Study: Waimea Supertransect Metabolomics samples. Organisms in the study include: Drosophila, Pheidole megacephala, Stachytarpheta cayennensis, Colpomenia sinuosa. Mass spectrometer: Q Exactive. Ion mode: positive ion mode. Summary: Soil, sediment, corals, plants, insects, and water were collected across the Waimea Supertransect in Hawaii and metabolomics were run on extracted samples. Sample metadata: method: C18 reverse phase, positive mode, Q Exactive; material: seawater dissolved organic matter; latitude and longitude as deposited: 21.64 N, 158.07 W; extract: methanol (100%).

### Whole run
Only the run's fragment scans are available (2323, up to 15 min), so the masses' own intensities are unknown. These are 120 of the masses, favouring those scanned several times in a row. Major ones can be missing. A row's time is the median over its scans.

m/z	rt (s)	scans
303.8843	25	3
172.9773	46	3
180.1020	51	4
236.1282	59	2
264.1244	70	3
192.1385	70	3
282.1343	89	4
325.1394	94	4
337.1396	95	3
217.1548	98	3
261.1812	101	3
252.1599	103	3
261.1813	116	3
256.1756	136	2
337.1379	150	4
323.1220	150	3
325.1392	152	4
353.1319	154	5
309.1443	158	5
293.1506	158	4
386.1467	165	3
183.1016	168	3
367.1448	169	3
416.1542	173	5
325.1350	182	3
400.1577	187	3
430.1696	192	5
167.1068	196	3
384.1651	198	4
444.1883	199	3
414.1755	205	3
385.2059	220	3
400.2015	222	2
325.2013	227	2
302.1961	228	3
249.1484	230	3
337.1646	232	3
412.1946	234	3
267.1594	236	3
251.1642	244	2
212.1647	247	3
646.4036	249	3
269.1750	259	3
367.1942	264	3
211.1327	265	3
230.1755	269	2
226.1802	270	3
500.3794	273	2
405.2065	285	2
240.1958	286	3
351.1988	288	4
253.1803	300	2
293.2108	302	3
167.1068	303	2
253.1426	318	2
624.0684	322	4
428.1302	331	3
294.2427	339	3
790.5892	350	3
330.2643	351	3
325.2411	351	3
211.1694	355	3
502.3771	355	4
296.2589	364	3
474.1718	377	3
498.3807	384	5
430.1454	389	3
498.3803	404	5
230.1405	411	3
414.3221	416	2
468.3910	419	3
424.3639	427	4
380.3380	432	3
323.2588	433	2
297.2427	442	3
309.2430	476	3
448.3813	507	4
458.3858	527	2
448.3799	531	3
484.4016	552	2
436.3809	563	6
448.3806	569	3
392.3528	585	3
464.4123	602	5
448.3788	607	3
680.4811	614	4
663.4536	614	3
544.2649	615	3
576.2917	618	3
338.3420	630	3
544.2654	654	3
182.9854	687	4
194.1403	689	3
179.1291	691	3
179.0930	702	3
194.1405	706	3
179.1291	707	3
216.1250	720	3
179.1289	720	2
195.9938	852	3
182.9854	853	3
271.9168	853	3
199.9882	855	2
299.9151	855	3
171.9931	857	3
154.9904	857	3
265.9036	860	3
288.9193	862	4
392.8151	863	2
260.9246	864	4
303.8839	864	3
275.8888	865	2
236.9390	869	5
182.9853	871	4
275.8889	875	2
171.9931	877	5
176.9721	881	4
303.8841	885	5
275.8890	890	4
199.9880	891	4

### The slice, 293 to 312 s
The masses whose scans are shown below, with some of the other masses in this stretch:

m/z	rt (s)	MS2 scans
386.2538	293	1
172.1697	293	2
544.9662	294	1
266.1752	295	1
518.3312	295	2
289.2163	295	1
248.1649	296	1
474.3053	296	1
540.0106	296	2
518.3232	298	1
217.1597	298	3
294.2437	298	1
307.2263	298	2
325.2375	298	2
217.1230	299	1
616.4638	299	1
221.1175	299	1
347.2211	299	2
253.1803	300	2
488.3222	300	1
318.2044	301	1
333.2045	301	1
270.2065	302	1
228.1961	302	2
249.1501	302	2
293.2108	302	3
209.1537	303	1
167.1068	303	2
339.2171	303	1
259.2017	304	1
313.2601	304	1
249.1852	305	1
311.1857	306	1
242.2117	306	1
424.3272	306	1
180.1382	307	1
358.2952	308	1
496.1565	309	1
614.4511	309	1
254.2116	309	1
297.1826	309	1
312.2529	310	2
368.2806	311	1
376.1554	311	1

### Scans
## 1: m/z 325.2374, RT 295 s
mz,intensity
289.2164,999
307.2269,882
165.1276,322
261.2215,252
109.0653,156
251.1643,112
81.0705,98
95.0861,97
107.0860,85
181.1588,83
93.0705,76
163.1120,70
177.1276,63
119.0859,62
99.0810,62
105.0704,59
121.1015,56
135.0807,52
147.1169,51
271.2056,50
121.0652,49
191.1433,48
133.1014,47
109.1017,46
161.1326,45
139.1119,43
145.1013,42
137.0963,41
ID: Fragments: 307.2269 C19H31O3+, 289.2164 C19H29O2+. Likely formula C19H32O4 ([M+H]+, ion C19H33O4+). Estimated probability 0.94.

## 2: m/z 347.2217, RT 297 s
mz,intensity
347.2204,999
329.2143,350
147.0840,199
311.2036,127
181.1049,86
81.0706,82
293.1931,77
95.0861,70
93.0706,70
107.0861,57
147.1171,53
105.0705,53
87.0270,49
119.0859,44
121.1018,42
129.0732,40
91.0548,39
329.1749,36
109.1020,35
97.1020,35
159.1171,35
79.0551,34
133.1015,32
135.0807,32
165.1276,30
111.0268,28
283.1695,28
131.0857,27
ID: Low-mass fragments fit 147.1171 C11H15+, 107.0861 C8H11+, 95.0861 C7H11+, 93.0706 C7H9+, 81.0706 C6H9+.

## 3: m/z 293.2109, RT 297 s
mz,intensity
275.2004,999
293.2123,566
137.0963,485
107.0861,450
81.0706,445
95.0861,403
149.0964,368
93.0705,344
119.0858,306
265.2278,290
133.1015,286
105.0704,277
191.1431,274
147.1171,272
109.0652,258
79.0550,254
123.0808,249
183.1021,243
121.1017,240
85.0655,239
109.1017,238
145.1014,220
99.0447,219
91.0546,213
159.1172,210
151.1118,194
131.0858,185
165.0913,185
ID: Fragments: 137.0963 C9H13O+, 107.0861 C8H11+, 95.0861 C7H11+, 81.0706 C6H9+. Composition C18H29O3+; not identified further. Estimated probability 1.00. Class: Fatty Acyls.

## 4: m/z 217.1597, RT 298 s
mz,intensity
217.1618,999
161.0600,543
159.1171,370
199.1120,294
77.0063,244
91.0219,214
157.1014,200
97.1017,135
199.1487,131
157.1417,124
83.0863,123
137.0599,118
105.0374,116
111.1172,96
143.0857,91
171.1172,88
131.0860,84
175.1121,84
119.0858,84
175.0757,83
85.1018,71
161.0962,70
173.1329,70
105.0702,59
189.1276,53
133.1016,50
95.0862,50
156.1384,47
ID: Neutral losses: H2O to 199.1487. Low-mass fragments fit 159.1171 C12H15+, 157.1014 C12H13+, 111.1172 C8H15+, 97.1017 C7H13+, 83.0863 C6H11+.

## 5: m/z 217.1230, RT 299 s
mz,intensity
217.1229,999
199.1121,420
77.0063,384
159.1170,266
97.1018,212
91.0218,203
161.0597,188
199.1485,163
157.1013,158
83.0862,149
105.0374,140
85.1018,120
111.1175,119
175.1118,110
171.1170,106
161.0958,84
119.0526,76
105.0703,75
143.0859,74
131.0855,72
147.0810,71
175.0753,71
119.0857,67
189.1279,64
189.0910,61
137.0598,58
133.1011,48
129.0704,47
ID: Assigned ions: 199.1121 C14H15O+, 161.0597 C10H9O2+, 159.1170 C12H15+, 97.1018 C7H13+. Composition C14H17O2+; not identified further. Estimated probability 0.99.

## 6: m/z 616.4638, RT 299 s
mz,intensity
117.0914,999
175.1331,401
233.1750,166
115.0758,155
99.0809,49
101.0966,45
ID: Fragment formulas: 233.1750 C12H25O4+, 175.1331 C9H19O3+, 117.0914 C6H13O2+. PPG (10), CC(O)COC(C)COC(C)COC(C)COC(C)COC(C)COC(C)COC(C)COC(C)COC(C)CO or a close isomer (C30H62O11, [M+NH4]+). Estimated probability 0.95. Class: Organooxygen compounds.
Structure candidates for C30H62O11 [M+NH4]+, most likely first:
42% PPG (10), CC(O)COC(C)COC(C)COC(C)COC(C)COC(C)COC(C)COC(C)COC(C)COC(C)CO
10% CC(O)COC(C)COC(C)COC(C)COC(C)COCC(C)OCC(C)OCC(C)OCC(C)OCC(C)O
48% none of these

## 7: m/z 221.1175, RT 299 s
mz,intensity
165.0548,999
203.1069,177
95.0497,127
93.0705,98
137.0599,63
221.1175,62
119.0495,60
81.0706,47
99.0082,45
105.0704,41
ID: Assigned ions: 203.1069 C13H15O2+, 165.0548 C9H9O3+, 95.0497 C6H7O+. Composition C13H17O3+; not identified further. Estimated probability 1.00.

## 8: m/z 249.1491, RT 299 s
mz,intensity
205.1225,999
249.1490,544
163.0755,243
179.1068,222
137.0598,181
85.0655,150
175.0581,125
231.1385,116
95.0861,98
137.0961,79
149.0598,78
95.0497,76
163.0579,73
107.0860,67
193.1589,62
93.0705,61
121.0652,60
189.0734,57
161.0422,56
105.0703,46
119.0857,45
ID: Assigned product ions: 231.1385 C15H19O2+, 205.1225 C13H17O2+, 179.1068 C11H15O2+, 163.0755 C10H11O2+, 137.0598 C8H9O2+, 85.0655 C5H9O+. Composition C15H21O3+; not identified further. Estimated probability 1.00.

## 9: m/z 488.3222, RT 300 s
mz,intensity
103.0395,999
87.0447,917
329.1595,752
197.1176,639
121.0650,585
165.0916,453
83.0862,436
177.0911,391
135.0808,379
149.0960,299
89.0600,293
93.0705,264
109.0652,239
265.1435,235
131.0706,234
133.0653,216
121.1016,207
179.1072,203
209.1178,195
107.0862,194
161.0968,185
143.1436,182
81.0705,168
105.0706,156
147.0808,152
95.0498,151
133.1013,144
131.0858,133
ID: Fragments: 197.1176 C11H17O3+, 103.0395 C4H7O3+, 87.0447 C4H7O2+. Likely formula C25H42O8 ([M+NH4]+, ion C25H46NO8+). Estimated probability 0.93.

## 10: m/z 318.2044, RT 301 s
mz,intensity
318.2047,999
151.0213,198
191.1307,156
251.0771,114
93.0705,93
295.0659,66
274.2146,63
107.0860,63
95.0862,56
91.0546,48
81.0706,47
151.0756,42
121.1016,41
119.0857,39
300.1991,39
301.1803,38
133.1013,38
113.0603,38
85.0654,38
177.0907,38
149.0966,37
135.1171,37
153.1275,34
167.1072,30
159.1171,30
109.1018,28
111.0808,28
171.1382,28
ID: Neutral losses: CO2 to 274.2146. Low-mass fragments fit 107.0860 C8H11+, 95.0862 C7H11+, 93.0705 C7H9+, 91.0546 C7H7+, 81.0706 C6H9+. Commonly read as 91.0546 (benzyl or tropylium), though other structures fit.

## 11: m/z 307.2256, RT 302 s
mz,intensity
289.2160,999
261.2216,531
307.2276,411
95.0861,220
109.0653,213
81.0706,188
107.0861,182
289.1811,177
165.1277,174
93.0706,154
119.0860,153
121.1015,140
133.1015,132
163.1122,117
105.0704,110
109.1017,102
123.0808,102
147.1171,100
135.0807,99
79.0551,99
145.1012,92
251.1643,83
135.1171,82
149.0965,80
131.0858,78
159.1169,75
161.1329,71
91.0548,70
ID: Comes out with scan 1, and the two masses fit one molecule, C19H32O4, as [M+H]+ there and [M+H-H2O]+ here. The ion is then C19H31O3+.

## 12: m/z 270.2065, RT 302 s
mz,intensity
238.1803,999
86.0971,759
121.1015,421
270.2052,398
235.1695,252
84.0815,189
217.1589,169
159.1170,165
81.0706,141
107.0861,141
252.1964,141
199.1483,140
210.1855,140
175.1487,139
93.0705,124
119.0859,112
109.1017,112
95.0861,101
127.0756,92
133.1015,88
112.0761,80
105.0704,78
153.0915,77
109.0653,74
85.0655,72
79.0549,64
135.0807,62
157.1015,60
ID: Peaks explained: 238.1803 C14H24NO2+, 86.0971 C5H12N+. Composition C15H28NO3+; not identified further. Estimated probability 1.00.

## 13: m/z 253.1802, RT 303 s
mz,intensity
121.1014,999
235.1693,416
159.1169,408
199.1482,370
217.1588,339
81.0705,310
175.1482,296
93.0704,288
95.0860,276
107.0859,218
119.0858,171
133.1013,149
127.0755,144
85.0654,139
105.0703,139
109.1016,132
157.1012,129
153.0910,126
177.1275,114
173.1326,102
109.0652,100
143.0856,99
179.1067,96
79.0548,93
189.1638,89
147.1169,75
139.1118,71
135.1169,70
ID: Assigned product ions: 217.1588 C15H21O+, 199.1482 C15H19+, 159.1169 C12H15+, 121.1014 C9H13+. Likely formula C15H24O3 ([M+H]+, ion C15H25O3+). Estimated probability 0.95.
Structure candidates for C15H24O3 [M+H]+, most likely first:
15% tricinonoic acid, C=C(C=CC(CCC(C)=O)C(C)C)CCC(=O)O
8% 7-methylidene-10-oxo-4-propan-2-ylundec-5-enoic acid, C=C(C=CC(CCC(=O)O)C(C)C)CCC(C)=O
77% none of these

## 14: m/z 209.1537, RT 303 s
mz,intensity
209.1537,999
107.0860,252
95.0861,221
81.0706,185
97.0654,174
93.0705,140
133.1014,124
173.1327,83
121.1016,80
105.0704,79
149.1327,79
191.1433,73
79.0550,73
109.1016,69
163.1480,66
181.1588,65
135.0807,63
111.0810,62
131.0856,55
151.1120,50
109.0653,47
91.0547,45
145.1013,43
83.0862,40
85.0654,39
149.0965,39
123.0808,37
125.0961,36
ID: Fragment formulas: 107.0860 C8H11+, 97.0654 C6H9O+, 95.0861 C7H11+, 81.0706 C6H9+. Composition C13H21O2+; not identified further. Estimated probability 1.00.

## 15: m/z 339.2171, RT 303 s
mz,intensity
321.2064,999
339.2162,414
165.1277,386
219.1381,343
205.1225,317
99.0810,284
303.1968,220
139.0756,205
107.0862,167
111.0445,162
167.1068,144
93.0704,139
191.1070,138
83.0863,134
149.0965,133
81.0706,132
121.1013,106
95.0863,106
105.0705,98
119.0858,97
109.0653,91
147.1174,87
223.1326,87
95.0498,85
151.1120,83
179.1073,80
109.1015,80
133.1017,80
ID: Composition C19H31O5+; not identified further. Estimated probability 0.99.

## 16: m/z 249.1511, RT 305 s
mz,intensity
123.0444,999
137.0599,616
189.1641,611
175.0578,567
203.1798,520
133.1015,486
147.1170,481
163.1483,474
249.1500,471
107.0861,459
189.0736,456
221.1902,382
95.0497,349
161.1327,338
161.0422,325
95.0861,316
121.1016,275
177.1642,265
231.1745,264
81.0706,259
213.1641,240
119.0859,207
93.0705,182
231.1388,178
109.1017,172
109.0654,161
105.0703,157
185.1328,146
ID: Low-mass fragments fit 109.0654 C7H9O+, 95.0861 C7H11+, 93.0705 C7H9+, 81.0706 C6H9+.

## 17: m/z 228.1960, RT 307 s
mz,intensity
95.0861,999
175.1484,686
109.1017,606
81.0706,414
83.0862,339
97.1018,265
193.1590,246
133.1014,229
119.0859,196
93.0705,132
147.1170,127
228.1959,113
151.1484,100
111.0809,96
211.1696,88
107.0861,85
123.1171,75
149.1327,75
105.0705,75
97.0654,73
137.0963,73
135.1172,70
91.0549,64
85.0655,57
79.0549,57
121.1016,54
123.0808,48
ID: Assigned product ions: 175.1484 C13H19+, 109.1017 C8H13+, 95.0861 C7H11+, 81.0706 C6H9+. Composition C13H26NO2+; not identified further. Estimated probability 1.00. Class: Fatty Acyls.

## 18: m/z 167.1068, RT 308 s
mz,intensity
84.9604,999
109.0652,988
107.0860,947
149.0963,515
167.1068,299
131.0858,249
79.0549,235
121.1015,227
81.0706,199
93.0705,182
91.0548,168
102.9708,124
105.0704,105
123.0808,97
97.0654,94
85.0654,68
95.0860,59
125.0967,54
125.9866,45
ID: Peaks explained: 149.0963 C10H13O+, 109.0652 C7H9O+, 107.0860 C8H11+. Composition C10H15O2+; not identified further. Estimated probability 1.00.

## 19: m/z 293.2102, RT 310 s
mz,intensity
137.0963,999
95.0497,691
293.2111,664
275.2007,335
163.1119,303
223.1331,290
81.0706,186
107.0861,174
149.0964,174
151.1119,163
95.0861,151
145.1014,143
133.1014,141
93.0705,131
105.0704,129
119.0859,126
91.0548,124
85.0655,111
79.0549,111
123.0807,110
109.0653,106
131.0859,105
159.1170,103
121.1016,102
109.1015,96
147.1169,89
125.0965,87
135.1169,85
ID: Fragments: 137.0963 C9H13O+, 95.0497 C6H7O+. Composition C18H29O3+; not identified further. Estimated probability 1.00.

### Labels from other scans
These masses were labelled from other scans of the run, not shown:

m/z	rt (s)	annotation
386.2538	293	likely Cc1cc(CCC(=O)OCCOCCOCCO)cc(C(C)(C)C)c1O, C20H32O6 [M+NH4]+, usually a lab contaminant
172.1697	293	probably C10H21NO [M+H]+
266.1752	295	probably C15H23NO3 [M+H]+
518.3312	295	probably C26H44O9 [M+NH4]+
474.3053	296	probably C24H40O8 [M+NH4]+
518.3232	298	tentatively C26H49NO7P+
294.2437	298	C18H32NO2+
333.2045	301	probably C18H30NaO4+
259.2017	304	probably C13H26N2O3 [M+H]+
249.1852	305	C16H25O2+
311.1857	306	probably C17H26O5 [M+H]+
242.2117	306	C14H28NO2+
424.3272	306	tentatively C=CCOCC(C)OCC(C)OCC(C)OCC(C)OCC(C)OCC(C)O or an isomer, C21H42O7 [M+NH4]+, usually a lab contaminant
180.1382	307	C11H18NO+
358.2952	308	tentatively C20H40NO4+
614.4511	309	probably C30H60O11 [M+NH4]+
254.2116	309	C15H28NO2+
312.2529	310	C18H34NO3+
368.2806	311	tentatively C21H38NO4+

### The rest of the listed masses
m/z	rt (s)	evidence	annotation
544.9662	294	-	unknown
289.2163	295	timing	probably [M+H-2H2O]+ of the molecule that gives 325.2375 (C19H32O4)
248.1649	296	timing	probably [M+H-H2O]+ of the molecule that gives 266.1752 (C15H23NO3)
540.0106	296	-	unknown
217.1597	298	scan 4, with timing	probably [M+H-2H2O]+ of the molecule that gives 253.1803 (C15H24O3)
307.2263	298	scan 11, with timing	probably [M+H-H2O]+ of the molecule that gives 325.2375 (C19H32O4)
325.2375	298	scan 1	probably C19H32O4 [M+H]+
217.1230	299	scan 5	C14H17O2+
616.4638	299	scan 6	PPG (10) or an isomer, C30H62O11 [M+NH4]+, usually a lab contaminant
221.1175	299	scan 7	C13H17O3+
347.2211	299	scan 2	unknown
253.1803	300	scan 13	probably C15H24O3 [M+H]+
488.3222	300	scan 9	probably C25H42O8 [M+NH4]+
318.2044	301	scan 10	unknown
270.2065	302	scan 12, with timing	probably [M+NH4]+ of the molecule that gives 253.1803 (C15H24O3)
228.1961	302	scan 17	C13H26NO2+
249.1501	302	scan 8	C15H21O3+
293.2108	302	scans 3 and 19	C18H29O3+
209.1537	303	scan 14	C13H21O2+
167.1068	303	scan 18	C10H15O2+
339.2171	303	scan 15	C19H31O5+
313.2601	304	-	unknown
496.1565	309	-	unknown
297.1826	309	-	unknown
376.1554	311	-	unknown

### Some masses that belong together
- At 295 s, 2 masses probably come from one molecule, C15H23NO3: 266.1752 [M+H]+ and 248.1649 [M+H-H2O]+.
- At 298 s, 3 masses probably come from one molecule, C19H32O4: 325.2375 [M+H]+, 307.2263 [M+H-H2O]+ and 289.2163 [M+H-2H2O]+.
- At 300 s, 3 masses probably come from one molecule, C15H24O3: 253.1803 [M+H]+, 270.2065 [M+NH4]+ and 217.1597 [M+H-2H2O]+.